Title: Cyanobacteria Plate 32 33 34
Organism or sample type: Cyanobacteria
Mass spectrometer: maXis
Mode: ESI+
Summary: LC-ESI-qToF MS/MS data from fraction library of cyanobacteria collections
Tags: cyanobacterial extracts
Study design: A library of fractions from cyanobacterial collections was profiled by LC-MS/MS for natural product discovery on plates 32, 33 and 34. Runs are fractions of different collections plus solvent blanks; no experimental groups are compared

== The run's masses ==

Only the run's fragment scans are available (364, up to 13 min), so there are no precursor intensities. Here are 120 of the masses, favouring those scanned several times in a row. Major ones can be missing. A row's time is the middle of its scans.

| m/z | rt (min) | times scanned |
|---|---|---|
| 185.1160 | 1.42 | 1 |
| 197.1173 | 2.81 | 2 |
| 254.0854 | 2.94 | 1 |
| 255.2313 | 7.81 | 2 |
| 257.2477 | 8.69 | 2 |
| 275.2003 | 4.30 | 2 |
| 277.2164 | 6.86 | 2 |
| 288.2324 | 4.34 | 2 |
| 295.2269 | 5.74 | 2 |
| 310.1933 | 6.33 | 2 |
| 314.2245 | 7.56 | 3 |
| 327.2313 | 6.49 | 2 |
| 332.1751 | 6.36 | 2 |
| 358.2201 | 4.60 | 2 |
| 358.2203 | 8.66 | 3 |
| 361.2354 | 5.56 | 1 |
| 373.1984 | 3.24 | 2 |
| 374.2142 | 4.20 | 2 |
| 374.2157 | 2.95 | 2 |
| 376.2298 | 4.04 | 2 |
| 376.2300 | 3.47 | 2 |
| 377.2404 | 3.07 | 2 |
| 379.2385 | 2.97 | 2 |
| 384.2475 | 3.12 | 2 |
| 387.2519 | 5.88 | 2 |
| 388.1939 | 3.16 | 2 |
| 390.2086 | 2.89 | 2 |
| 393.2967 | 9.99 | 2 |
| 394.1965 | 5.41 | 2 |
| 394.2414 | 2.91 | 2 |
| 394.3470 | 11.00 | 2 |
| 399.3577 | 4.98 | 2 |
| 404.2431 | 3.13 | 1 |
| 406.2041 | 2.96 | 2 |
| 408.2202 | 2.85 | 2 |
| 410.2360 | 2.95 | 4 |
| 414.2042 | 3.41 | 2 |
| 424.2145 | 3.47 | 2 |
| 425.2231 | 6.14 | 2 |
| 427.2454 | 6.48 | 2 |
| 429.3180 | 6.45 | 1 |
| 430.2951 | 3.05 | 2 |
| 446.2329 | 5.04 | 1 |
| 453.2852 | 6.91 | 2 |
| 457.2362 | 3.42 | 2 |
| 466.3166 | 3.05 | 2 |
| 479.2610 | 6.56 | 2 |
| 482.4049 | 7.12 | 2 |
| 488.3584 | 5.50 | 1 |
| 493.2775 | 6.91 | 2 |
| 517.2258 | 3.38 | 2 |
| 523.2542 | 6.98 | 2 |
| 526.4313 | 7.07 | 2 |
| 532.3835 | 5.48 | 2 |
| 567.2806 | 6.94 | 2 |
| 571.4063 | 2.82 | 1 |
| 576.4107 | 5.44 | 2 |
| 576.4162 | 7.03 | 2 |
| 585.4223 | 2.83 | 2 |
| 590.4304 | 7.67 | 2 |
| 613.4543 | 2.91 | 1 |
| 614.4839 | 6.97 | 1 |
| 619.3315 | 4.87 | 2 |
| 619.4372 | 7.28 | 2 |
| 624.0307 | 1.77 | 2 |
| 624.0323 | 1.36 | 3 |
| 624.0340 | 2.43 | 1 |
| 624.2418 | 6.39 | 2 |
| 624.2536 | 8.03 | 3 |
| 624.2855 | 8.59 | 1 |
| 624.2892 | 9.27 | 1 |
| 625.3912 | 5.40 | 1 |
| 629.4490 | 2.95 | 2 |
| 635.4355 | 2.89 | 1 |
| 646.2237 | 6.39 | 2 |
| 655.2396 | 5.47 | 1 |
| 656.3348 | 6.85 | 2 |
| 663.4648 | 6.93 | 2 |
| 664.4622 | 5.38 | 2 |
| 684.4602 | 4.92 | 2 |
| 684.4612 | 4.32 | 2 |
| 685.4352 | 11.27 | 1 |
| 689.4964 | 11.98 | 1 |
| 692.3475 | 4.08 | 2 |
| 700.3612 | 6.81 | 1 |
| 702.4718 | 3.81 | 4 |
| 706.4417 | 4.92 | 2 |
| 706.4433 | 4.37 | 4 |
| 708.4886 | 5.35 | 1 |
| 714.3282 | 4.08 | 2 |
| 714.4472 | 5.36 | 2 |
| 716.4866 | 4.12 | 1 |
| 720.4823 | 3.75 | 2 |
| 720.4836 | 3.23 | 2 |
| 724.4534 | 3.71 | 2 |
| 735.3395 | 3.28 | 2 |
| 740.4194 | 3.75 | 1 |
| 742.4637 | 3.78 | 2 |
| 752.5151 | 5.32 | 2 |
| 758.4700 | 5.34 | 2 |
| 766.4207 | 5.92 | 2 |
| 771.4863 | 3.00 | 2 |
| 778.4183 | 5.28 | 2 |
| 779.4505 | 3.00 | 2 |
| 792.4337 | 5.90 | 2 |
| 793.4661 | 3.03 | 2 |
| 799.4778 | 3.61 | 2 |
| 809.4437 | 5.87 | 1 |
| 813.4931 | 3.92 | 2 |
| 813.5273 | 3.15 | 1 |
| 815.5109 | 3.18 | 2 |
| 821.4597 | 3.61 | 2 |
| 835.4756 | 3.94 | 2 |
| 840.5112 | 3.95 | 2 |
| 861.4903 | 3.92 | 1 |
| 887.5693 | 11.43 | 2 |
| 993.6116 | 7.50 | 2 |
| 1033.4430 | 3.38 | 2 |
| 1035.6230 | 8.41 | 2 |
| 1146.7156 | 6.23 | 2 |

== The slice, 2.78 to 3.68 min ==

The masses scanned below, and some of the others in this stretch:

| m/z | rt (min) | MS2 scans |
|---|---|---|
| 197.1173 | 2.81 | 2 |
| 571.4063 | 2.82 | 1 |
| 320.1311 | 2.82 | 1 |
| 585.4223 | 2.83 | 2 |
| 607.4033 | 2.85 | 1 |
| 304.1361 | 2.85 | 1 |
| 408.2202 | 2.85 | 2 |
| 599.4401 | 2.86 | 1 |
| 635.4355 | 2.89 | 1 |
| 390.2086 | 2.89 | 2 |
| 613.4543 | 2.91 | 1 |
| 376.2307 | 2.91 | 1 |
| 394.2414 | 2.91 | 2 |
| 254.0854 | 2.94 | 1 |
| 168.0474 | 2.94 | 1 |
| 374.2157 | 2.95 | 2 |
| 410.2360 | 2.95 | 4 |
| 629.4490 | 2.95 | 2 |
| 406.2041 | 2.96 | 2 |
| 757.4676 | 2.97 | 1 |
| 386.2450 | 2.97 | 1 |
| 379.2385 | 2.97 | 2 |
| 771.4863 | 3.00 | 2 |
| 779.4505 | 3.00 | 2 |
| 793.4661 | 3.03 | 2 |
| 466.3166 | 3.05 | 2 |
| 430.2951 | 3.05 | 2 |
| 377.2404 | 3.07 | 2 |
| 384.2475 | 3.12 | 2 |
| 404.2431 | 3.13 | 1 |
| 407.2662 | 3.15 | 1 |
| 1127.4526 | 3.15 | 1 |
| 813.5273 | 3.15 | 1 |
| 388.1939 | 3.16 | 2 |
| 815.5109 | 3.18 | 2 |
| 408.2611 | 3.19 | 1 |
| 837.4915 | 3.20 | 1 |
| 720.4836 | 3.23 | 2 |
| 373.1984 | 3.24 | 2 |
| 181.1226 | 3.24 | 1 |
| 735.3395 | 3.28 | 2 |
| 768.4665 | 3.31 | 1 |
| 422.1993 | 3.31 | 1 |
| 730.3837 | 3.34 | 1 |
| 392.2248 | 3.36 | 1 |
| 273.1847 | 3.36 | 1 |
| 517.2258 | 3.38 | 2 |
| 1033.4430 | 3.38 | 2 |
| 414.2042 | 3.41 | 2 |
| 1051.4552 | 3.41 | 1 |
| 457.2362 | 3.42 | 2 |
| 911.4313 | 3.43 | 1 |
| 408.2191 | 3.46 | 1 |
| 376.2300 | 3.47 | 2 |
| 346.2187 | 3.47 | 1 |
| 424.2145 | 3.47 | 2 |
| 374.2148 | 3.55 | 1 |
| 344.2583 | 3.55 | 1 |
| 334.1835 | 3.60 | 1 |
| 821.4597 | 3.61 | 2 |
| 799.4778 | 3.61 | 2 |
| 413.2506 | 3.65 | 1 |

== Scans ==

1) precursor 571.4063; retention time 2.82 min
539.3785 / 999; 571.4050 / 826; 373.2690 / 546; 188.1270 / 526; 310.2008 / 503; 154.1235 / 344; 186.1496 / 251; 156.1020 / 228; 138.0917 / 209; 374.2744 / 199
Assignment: Tentatively CCC(C)C(C(CC(=O)N1CCCC1C(OC)C(C)C(=O)O)OC)N(C)C(=O)C(NC(=O)C(C)N(C)C)C(C)C or a related isomer (C29H54N4O7, [M+H]+). (p = 0.50). Class: Peptidomimetics.
Peak formulas, by exact mass:
m/z 138.0917 C8H12NO+
m/z 154.1235 C9H16NO+
m/z 156.1020 C8H14NO2+
m/z 186.1496 C10H20NO2+
m/z 310.2008 C17H28NO4+
m/z 373.2690 C19H37N2O5+
m/z 539.3785 C28H51N4O6+ loss of CH4O
m/z 571.4050 C29H55N4O7+ (precursor)

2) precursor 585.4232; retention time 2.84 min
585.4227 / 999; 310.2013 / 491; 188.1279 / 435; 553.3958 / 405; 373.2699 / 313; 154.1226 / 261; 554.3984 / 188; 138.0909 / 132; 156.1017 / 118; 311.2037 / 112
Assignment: Tentatively CCC(C)C(C(CC(=O)N1CCCC1C(OC)C(C)C(=O)O)OC)N(C)C(=O)C(NC(=O)C(NC)C(C)C)C(C)C or a related isomer (C30H56N4O7, [M+H]+). (p = 0.52). Class: Peptidomimetics.
Peak formulas, by exact mass:
m/z 138.0909 C8H12NO+
m/z 154.1226 C9H16NO+
m/z 156.1017 C8H14NO2+
m/z 188.1279 C9H18NO3+
m/z 310.2013 C17H28NO4+
m/z 373.2699 C19H37N2O5+
m/z 553.3958 C29H53N4O6+ loss of CH4O
m/z 585.4227 C30H57N4O7+ (precursor)
Structure candidates for C30H56N4O7 [M+H]+, most likely first:
0.41 CCC(C)C(C(CC(=O)N1CCCC1C(OC)C(C)C(=O)O)OC)N(C)C(=O)C(NC(=O)C(NC)C(C)C)C(C)C
0.05 CCC(C)C(C(CC(=O)N1CCCC1C(OC)C(C)C(=O)O)OC)N(C)C(=O)C(NC(=O)C(C)(C)N(C)C)C(C)C
0.54 other

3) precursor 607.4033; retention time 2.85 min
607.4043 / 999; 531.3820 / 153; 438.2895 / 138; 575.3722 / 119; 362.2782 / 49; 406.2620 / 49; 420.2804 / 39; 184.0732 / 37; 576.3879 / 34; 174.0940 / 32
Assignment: Appears at about the same time as scan 2, and the two masses fit one molecule, C30H56N4O7, as [M+H]+ there and [M+Na]+ here. That would make the ion C30H56N4NaO7+.

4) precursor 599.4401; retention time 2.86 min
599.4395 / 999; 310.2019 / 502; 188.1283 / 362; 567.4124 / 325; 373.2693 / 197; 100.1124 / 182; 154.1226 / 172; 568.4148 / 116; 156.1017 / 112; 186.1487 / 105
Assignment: Likely CCC(C)C(C(CC(=O)N1CCCC1C(OC)C(C)C(=O)O)OC)N(C)C(=O)C(NC(=O)C(C(C)C)N(C)C)C(C)C or a close isomer (C31H58N4O7, [M+H]+). (p = 0.71). Class: Peptidomimetics.
Peak formulas, by exact mass:
m/z 100.1124 C6H14N+
m/z 154.1226 C9H16NO+
m/z 156.1017 C8H14NO2+
m/z 186.1487 C10H20NO2+
m/z 188.1283 C9H18NO3+
m/z 310.2019 C17H28NO4+
m/z 373.2693 C19H37N2O5+
m/z 567.4124 C30H55N4O6+ loss of CH4O
m/z 599.4395 C31H59N4O7+ (precursor)

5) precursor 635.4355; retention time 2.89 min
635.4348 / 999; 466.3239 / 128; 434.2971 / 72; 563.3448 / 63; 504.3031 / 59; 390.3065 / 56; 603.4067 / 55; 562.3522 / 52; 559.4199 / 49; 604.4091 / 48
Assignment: Tentatively CCC(C)C(C(=O)NC(C(=O)N(C)C(C(C)CC)C(CC(=O)N1CCCC1C(OC)C(C)C(=O)O)OC)C(C)C)N(C)C or a related isomer (C32H60N4O7, [M+Na]+). (p = 0.52). Class: Peptidomimetics. This ion alone may not settle the call.
Peak formulas, by exact mass:
m/z 390.3065 C21H41N3NaO2+
m/z 434.2971 C22H41N3NaO4+
m/z 466.3239 C23H45N3NaO5+
m/z 504.3031 C25H43N3NaO6+
m/z 563.3448 C27H48N4NaO7+ loss of C5H12
m/z 603.4067 C31H56N4NaO6+ loss of CH4O
m/z 635.4348 C32H60N4NaO7+ (precursor)

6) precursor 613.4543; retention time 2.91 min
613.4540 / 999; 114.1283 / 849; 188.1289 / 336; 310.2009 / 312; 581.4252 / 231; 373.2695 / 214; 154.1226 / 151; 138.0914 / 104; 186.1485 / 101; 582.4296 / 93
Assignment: Comes out with scan 5, and together they fit one molecule, C32H60N4O7, as [M+Na]+ there and [M+H]+ here. Tentatively CCC(C)C(C(=O)NC(C(=O)N(C)C(C(C)CC)C(CC(=O)N1CCCC1C(OC)C(C)C(=O)O)OC)C(C)C)N(C)C or a related isomer (C32H60N4O7, [M+H]+). (p = 0.52). Class: Peptidomimetics.
Peak formulas, by exact mass:
m/z 114.1283 C7H16N+
m/z 138.0914 C8H12NO+
m/z 154.1226 C9H16NO+
m/z 186.1485 C10H20NO2+
m/z 188.1289 C9H18NO3+
m/z 310.2009 C17H28NO4+
m/z 373.2695 C19H37N2O5+
m/z 581.4252 C31H57N4O6+ loss of CH4O
m/z 613.4540 C32H61N4O7+ (precursor)
Structure candidates for C32H60N4O7 [M+H]+, most likely first:
0.31 CCC(C)C(C(=O)NC(C(=O)N(C)C(C(C)CC)C(CC(=O)N1CCCC1C(OC)C(C)C(=O)O)OC)C(C)C)N(C)C
0.69 other

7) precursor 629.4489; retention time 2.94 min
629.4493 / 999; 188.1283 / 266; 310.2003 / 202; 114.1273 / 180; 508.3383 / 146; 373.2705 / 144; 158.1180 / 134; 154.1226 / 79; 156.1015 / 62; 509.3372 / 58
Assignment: Low-mass fragments fit 158.1180 C8H16NO2+, 114.1273 C7H16N+.

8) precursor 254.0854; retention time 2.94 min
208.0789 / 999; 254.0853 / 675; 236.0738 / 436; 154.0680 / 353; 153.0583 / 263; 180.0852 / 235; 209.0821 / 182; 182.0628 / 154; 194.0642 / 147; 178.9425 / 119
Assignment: C12H16NO3S+; most likely C12H15NO3S as [M+H]+. No structure assigned. (p = 0.84).
Peak formulas, by exact mass:
m/z 154.0680 C8H12NS+
m/z 180.0852 C10H14NS+ loss of C2H2O3
m/z 182.0628 C9H12NOS+ loss of C3H4O2
m/z 194.0642 C10H12NOS+ loss of C2H4O2
m/z 208.0789 C11H14NOS+ loss of CH2O2
m/z 236.0738 C12H14NO2S+ loss of H2O
m/z 254.0853 C12H16NO3S+ (precursor)

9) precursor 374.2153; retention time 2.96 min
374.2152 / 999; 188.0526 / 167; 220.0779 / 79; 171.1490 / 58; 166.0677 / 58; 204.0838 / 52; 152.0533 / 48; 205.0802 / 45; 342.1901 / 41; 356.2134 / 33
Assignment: Neutral losses: CH4O to 342.1901.

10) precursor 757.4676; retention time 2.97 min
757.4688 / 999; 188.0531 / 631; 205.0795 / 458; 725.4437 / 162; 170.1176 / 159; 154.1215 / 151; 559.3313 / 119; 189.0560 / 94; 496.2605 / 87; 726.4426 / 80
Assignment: C40H65N6O6S+; most likely C40H64N6O6S as [M+H]+. No structure assigned. (p = 0.98).
Peak formulas, by exact mass:
m/z 170.1176 C9H16NO2+
m/z 188.0531 C11H10NS+
m/z 205.0795 C11H13N2S+
m/z 559.3313 C30H47N4O4S+
m/z 725.4437 C39H61N6O5S+ loss of CH4O
m/z 757.4688 C40H65N6O6S+ (precursor)
Structure candidates for C40H64N6O6S [M+H]+, most likely first:
0.18 CCC(C)C(C(CC(=O)N1CCCC1C(OC)C(C)C(=O)NC(Cc1ccccc1)c1nccs1)OC)N(C)C(=O)C(NC(=O)C(C)(C)NC)C(C)C
0.07 CCC(C)C(C(CC(=O)N1CCCC1C(OC)C(C)C(=O)NC(Cc1ccccc1)c1nccs1)OC)N(C)C(=O)C(NC(=O)C(C)(C)CN)C(C)C
0.04 CCC(C)C(C(CC(=O)N1CCCC1C(OC)C(C)C(=O)NC(Cc1ccccc1)c1nccs1)OC)N(C)C(=O)C(NC(=O)C(N)C(C)C)C(C)C
0.71 other

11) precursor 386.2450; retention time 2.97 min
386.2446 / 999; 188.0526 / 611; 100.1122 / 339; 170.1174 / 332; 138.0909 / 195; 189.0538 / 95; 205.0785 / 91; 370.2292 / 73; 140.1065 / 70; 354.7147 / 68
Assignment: Low-mass fragments fit 100.1122 C6H14N+.

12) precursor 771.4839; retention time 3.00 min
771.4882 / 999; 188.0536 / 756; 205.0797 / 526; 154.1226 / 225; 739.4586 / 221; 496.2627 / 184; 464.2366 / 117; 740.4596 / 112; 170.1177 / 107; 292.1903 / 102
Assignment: C41H67N6O6S+; most likely C41H66N6O6S as [M+H]+. No structure assigned. (p = 0.98). Class: Peptidomimetics.
Peak formulas, by exact mass:
m/z 154.1226 C9H16NO+
m/z 170.1177 C9H16NO2+
m/z 188.0536 C11H10NS+
m/z 205.0797 C11H13N2S+
m/z 292.1903 C17H26NO3+
m/z 464.2366 C27H34N3O2S+
m/z 496.2627 C28H38N3O3S+
m/z 739.4586 C40H63N6O5S+ loss of CH4O
m/z 771.4882 C41H67N6O6S+ (precursor)

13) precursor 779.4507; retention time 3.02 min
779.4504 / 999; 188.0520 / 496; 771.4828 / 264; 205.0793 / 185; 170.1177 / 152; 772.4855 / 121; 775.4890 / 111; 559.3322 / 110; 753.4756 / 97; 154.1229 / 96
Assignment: Appears at about the same time as scan 10, and the two masses fit one molecule, C40H64N6O6S, as [M+H]+ there and [M+Na]+ here. Tentatively CCC(C)C(C(CC(=O)N1CCCC1C(OC)C(C)C(=O)NC(Cc1ccccc1)c1nccs1)OC)N(C)C(=O)C(NC(=O)C(N)C(C)C)C(C)C or a related isomer (C40H64N6O6S, [M+Na]+). This ion alone may not settle the call. (p = 0.50).
Peak formulas, by exact mass:
m/z 154.1229 C9H16NO+
m/z 170.1177 C9H16NO2+
m/z 779.4504 C40H64N6NaO6S+ (precursor)

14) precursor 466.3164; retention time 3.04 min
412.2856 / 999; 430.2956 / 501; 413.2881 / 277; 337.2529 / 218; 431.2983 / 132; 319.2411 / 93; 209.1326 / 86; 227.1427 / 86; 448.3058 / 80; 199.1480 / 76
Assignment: Putatively glycocholic acid (C26H43NO6, [M+H]+): CC(CCC(=O)NCC(=O)O)C1CCC2C3C(O)CC4CC(O)CCC4(C)C3CC(O)C12C. Class: Lipids and lipid-like molecules > Steroids and steroid derivatives.
Peak formulas, by exact mass:
m/z 199.1480 C15H19+
m/z 209.1326 C16H17+
m/z 227.1427 C16H19O+
m/z 319.2411 C24H31+
m/z 337.2529 C24H33O+
m/z 412.2856 C26H38NO3+ loss of 3 H2O
m/z 430.2956 C26H40NO4+ loss of 2 H2O
m/z 448.3058 C26H42NO5+ loss of H2O

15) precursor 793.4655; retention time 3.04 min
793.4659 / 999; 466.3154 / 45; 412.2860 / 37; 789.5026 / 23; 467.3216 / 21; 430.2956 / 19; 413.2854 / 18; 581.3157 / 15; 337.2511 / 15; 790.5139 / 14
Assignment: Comes out with scan 12, and the two masses fit one molecule, C41H66N6O6S, as [M+H]+ there and [M+Na]+ here. The ion is then C41H66N6NaO6S+.

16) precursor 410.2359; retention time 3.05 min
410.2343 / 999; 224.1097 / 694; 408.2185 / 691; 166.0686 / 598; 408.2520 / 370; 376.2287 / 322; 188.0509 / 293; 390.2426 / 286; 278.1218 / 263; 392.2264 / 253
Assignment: Neutral losses: H2O to 392.2264. Candidate ion formulas, none certain: C22H36NO4S+, score 0.70. If C22H36NO4S+: fragment formulas: 392.2264 C22H34NO3S+, 278.1218 C15H20NO2S+, 224.1097 C12H18NOS+, 166.0686 C9H12NS+.

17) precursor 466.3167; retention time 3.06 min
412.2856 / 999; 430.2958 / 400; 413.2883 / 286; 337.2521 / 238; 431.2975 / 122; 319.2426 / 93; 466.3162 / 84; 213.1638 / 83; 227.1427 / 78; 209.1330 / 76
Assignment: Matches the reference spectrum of glycocholic acid. Formula C26H43NO6, ion [M+H]+, structure CC(CCC(=O)NCC(=O)O)C1CCC2C3C(O)CC4CC(O)CCC4(C)C3CC(O)C12C. Compound class: Lipids and lipid-like molecules / Steroids and steroid derivatives.
Peak formulas, by exact mass:
m/z 209.1330 C16H17+
m/z 213.1638 C16H21+
m/z 227.1427 C16H19O+
m/z 319.2426 C24H31+
m/z 337.2521 C24H33O+
m/z 412.2856 C26H38NO3+ loss of 3 H2O
m/z 430.2958 C26H40NO4+ loss of 2 H2O
m/z 466.3162 C26H44NO6+ (precursor)

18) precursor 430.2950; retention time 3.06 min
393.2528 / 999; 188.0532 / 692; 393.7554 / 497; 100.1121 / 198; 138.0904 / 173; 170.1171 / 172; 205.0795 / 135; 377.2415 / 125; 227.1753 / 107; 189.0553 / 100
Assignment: Best ion formula, uncertain: C26H40NO4+. A better scan would help confirm this. Some main peaks are unassigned, so the spectrum may be mixed.

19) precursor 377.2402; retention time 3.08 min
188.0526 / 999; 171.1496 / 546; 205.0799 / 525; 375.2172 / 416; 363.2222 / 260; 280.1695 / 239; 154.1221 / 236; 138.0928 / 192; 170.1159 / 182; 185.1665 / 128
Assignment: Low-mass fragments fit 171.1496 C9H19N2O+.

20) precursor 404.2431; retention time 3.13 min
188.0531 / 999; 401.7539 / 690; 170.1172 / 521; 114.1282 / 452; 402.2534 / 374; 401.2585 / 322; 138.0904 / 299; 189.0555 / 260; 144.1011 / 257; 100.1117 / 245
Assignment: Low-mass fragments fit 114.1282 C7H16N+, 100.1117 C6H14N+.

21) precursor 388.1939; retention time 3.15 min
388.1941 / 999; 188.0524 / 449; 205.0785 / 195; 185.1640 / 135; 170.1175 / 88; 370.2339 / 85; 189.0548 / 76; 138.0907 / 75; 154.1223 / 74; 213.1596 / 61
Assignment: Unknown.

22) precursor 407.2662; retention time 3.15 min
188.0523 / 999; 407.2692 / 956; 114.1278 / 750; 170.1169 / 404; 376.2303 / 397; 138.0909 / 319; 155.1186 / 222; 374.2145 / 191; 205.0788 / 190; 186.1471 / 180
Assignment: Low-mass fragments fit 155.1186 C8H15N2O+, 114.1278 C7H16N+.

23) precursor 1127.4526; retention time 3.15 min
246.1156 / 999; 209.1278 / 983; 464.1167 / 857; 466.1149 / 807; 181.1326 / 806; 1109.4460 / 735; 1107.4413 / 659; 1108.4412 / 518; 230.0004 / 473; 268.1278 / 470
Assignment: Neutral losses: HF to 1107.4413.

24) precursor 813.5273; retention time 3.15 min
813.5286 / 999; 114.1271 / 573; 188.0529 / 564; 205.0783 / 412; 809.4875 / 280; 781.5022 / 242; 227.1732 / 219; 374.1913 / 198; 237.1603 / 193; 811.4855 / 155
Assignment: Neutral losses: CH4O to 781.5022. Low-mass fragments fit 114.1271 C7H16N+.

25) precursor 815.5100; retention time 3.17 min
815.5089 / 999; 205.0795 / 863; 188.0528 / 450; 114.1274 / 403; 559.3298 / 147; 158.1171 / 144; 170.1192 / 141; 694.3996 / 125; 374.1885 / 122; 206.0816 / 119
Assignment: C43H71N6O7S+; most likely C43H70N6O7S as [M+H]+. No structure assigned. (p = 0.78).
Peak formulas, by exact mass:
m/z 114.1274 C7H16N+
m/z 158.1171 C8H16NO2+
m/z 188.0528 C11H10NS+
m/z 205.0795 C11H13N2S+
m/z 694.3996 C40H58N2O6S+•
m/z 815.5089 C43H71N6O7S+ (precursor)

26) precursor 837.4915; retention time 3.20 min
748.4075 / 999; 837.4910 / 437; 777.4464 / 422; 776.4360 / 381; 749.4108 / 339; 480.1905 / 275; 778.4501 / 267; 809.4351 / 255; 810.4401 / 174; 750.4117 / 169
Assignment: Elutes with scan 25, and the two masses fit one molecule, C43H70N6O7S, as [M+H]+ there and [M+Na]+ here. So this ion is probably C43H70N6NaO7S+.
Peak formulas, by exact mass:
m/z 748.4075 C39H59N5NaO6S+ loss of C4H11NO
m/z 776.4360 C41H63N5NaO6S+ loss of C2H7NO
m/z 778.4501 C41H65N5NaO6S+ loss of C2H5NO
m/z 837.4910 C43H70N6NaO7S+ (precursor)

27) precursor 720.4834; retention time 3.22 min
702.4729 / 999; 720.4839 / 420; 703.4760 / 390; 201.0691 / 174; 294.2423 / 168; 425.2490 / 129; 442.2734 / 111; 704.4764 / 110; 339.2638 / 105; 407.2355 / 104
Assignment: Neutral losses: H2O to 702.4729.

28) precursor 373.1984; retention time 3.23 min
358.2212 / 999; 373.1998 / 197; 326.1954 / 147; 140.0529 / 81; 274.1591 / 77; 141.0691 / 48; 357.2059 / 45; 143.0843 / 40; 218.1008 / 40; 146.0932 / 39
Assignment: Best ion formula, uncertain: C20H30NaO5+. A better scan would help confirm this. Some main peaks are unassigned, so the spectrum may be mixed.

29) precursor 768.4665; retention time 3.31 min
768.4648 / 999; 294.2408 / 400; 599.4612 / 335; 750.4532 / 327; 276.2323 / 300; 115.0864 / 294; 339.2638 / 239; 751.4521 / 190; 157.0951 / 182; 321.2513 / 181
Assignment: Neutral losses: H2O to 750.4532. Low-mass fragments fit 115.0864 C5H11N2O+.

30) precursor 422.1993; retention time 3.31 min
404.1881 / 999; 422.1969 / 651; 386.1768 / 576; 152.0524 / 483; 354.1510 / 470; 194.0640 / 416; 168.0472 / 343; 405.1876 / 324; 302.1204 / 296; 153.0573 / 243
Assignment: Neutral losses: H2O to 404.1881, 2 H2O to 386.1768.

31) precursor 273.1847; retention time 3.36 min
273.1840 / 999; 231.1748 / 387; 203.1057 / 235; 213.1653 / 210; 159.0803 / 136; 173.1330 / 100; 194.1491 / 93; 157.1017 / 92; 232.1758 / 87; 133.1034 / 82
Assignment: Best ion formula, uncertain: C18H25O2+. (p = 0.82).
Peak formulas, by exact mass:
m/z 157.1017 C12H13+
m/z 159.0803 C11H11O+
m/z 173.1330 C13H17+
m/z 203.1057 C13H15O2+ loss of C5H10
m/z 231.1748 C16H23O+ loss of C2H2O
m/z 273.1840 C18H25O2+ (precursor)

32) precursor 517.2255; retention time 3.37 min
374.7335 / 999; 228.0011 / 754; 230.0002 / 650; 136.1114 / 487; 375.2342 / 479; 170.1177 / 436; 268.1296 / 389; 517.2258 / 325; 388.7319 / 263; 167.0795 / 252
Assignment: Low-mass fragments fit 136.1114 C9H14N+.

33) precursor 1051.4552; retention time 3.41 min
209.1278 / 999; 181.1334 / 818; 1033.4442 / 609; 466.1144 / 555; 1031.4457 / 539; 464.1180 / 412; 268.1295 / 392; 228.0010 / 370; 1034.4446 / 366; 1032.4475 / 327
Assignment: Neutral losses: H2O to 1033.4442, HF to 1031.4457.

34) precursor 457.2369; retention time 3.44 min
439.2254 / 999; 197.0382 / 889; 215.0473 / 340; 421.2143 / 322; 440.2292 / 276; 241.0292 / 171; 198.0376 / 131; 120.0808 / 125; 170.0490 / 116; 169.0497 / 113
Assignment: Neutral losses: H2O to 439.2254, 2 H2O to 421.2143. Low-mass fragments fit 120.0808 C8H10N+.

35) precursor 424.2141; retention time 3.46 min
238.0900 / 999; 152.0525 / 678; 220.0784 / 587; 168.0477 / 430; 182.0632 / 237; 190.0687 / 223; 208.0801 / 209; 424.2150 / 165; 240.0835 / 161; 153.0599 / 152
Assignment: Candidate ion formulas, none certain: C20H35NNaO5S+, score 0.11.

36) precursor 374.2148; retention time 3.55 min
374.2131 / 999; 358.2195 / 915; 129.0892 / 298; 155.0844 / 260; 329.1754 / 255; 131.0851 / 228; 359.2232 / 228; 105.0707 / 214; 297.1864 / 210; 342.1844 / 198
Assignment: Low-mass fragments fit 131.0851 C10H11+, 105.0707 C8H9+.

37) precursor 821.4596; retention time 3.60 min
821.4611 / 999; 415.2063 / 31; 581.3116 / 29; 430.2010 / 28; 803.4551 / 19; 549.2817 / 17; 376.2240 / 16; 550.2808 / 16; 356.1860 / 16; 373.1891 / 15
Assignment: C42H66N6NaO7S+; most likely C42H66N6O7S as [M+Na]+. No structure assigned. This ion alone may not settle the call. (p = 0.82).
Peak formulas, by exact mass:
m/z 803.4551 C42H64N6NaO6S+ loss of H2O
m/z 821.4611 C42H66N6NaO7S+ (precursor)

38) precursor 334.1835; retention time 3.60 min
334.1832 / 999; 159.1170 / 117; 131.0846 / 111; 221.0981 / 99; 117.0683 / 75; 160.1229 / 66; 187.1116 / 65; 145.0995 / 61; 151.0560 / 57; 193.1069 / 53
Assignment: Low-mass fragments fit 159.1170 C12H15+. Candidate ion formulas, none certain: C19H28NO2S+, score 0.14.

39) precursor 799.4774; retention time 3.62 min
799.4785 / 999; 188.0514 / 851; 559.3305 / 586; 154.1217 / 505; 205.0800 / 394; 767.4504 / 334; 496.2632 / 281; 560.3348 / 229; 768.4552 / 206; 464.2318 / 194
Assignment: Elutes with scan 37, and together they fit one molecule, C42H66N6O7S, as [M+Na]+ there and [M+H]+ here. The ion is then C42H67N6O7S+.
Peak formulas, by exact mass:
m/z 154.1217 C9H16NO+
m/z 205.0800 C11H13N2S+
m/z 496.2632 C28H38N3O3S+
m/z 767.4504 C41H63N6O6S+ loss of CH4O
m/z 768.4552 C41H64N6O6S+•
m/z 799.4785 C42H67N6O7S+ (precursor)

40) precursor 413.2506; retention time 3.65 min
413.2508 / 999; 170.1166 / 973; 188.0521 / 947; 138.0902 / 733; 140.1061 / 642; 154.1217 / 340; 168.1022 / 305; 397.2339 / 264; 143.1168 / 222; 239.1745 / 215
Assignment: No annotation.

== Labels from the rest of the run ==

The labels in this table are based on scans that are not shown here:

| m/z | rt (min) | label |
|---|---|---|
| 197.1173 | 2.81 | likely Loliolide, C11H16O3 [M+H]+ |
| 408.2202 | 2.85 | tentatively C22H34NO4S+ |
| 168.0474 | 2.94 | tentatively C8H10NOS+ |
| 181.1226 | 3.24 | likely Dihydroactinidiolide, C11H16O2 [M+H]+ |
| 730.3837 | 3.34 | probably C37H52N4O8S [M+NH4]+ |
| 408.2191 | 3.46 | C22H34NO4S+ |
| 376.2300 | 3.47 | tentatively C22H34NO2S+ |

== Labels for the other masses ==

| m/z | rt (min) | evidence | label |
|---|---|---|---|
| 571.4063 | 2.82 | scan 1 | tentatively CCC(C)C(C(CC(=O)N1CCCC1C(OC)C(C)C(=O)O)OC)N(C)C(=O)C(NC(=O)C(C)N(C)C)C(C)C or an isomer, C29H54N4O7 [M+H]+ |
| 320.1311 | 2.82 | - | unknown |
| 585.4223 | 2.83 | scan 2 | tentatively CCC(C)C(C(CC(=O)N1CCCC1C(OC)C(C)C(=O)O)OC)N(C)C(=O)C(NC(=O)C(NC)C(C)C)C(C)C or an isomer, C30H56N4O7 [M+H]+ |
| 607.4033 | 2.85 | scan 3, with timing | probably [M+Na]+ of the molecule that gives 585.4223 (C30H56N4O7) |
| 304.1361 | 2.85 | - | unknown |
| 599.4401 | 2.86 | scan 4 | likely CCC(C)C(C(CC(=O)N1CCCC1C(OC)C(C)C(=O)O)OC)N(C)C(=O)C(NC(=O)C(C(C)C)N(C)C)C(C)C or an isomer, C31H58N4O7 [M+H]+ |
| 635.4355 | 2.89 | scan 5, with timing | probably [M+Na]+ of the molecule that gives 613.4543 (C32H60N4O7) |
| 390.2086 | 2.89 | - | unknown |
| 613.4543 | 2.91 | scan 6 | tentatively CCC(C)C(C(=O)NC(C(=O)N(C)C(C(C)CC)C(CC(=O)N1CCCC1C(OC)C(C)C(=O)O)OC)C(C)C)N(C)C or an isomer, C32H60N4O7 [M+H]+ |
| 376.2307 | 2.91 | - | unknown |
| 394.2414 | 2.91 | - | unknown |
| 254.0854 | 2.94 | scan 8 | probably C12H15NO3S [M+H]+ |
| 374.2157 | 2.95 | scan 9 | unknown |
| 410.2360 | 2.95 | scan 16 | unknown |
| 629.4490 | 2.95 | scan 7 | unknown |
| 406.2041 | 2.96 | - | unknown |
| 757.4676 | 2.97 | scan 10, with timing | probably [M+H]+ of the molecule that gives 779.4505 (C40H64N6O6S) |
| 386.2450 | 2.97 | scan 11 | unknown |
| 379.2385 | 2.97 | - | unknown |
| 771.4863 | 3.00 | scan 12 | probably C41H66N6O6S [M+H]+ |
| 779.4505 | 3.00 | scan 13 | tentatively CCC(C)C(C(CC(=O)N1CCCC1C(OC)C(C)C(=O)NC(Cc1ccccc1)c1nccs1)OC)N(C)C(=O)C(NC(=O)C(N)C(C)C)C(C)C or an isomer, C40H64N6O6S [M+Na]+ |
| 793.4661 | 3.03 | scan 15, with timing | probably [M+Na]+ of the molecule that gives 771.4863 (C41H66N6O6S) |
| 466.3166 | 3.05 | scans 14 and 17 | putatively glycocholic acid, C26H43NO6 [M+H]+ |
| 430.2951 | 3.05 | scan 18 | tentatively C26H40NO4+ (the spectrum may be mixed) |
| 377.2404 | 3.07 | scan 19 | unknown |
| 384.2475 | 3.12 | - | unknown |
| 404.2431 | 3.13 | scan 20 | unknown |
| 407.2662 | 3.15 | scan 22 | unknown |
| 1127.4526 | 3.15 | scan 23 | unknown |
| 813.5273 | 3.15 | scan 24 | unknown |
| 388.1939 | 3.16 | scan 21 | unknown |
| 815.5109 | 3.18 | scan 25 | probably C43H70N6O7S [M+H]+ |
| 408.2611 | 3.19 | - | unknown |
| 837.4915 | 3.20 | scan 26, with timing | probably [M+Na]+ of the molecule that gives 815.5109 (C43H70N6O7S) |
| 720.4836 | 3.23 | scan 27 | unknown |
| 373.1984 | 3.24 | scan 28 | tentatively C20H30NaO5+ (the spectrum may be mixed) |
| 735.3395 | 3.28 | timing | probably [M+Na]+ of the molecule that gives 730.3837 (C37H52N4O8S) |
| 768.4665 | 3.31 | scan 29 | unknown |
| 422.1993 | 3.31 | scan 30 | unknown |
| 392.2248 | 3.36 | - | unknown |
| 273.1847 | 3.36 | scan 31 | tentatively C18H25O2+ |
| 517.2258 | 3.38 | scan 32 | unknown |
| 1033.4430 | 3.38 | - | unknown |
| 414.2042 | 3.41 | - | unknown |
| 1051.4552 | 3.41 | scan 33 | unknown |
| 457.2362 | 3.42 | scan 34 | unknown |
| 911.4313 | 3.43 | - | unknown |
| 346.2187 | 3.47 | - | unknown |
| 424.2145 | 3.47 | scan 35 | unknown |
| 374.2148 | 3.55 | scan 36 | unknown |
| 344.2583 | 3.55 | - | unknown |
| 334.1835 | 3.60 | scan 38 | unknown |
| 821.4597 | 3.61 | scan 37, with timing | probably [M+Na]+ of the molecule that gives 799.4778 (C42H66N6O7S) |
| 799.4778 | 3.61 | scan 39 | probably C42H66N6O7S [M+H]+ |
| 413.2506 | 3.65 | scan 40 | unknown |

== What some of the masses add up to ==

- At 2.83 min, 2 masses probably come from one molecule, tentatively CCC(C)C(C(CC(=O)N1CCCC1C(OC)C(C)C(=O)O)OC)N(C)C(=O)C(NC(=O)C(NC)C(C)C)C(C)C or an isomer (C30H56N4O7): 585.4223 [M+H]+ and 607.4033 [M+Na]+.
- At 2.91 min, 2 masses probably come from one molecule, tentatively CCC(C)C(C(=O)NC(C(=O)N(C)C(C(C)CC)C(CC(=O)N1CCCC1C(OC)C(C)C(=O)O)OC)C(C)C)N(C)C or an isomer (C32H60N4O7): 613.4543 [M+H]+ and 635.4355 [M+Na]+.
- At 3.00 min, 2 masses probably come from one molecule, C41H66N6O6S: 771.4863 [M+H]+ and 793.4661 [M+Na]+.
- At 3.00 min, 2 masses probably come from one molecule, tentatively CCC(C)C(C(CC(=O)N1CCCC1C(OC)C(C)C(=O)NC(Cc1ccccc1)c1nccs1)OC)N(C)C(=O)C(NC(=O)C(N)C(C)C)C(C)C or an isomer (C40H64N6O6S): 779.4505 [M+Na]+ and 757.4676 [M+H]+.
- At 3.18 min, 2 masses probably come from one molecule, C43H70N6O7S: 815.5109 [M+H]+ and 837.4915 [M+Na]+.
- At 3.34 min, 2 masses probably come from one molecule, C37H52N4O8S: 730.3837 [M+NH4]+ and 735.3395 [M+Na]+.
- At 3.61 min, 2 masses probably come from one molecule, C42H66N6O7S: 799.4778 [M+H]+ and 821.4597 [M+Na]+.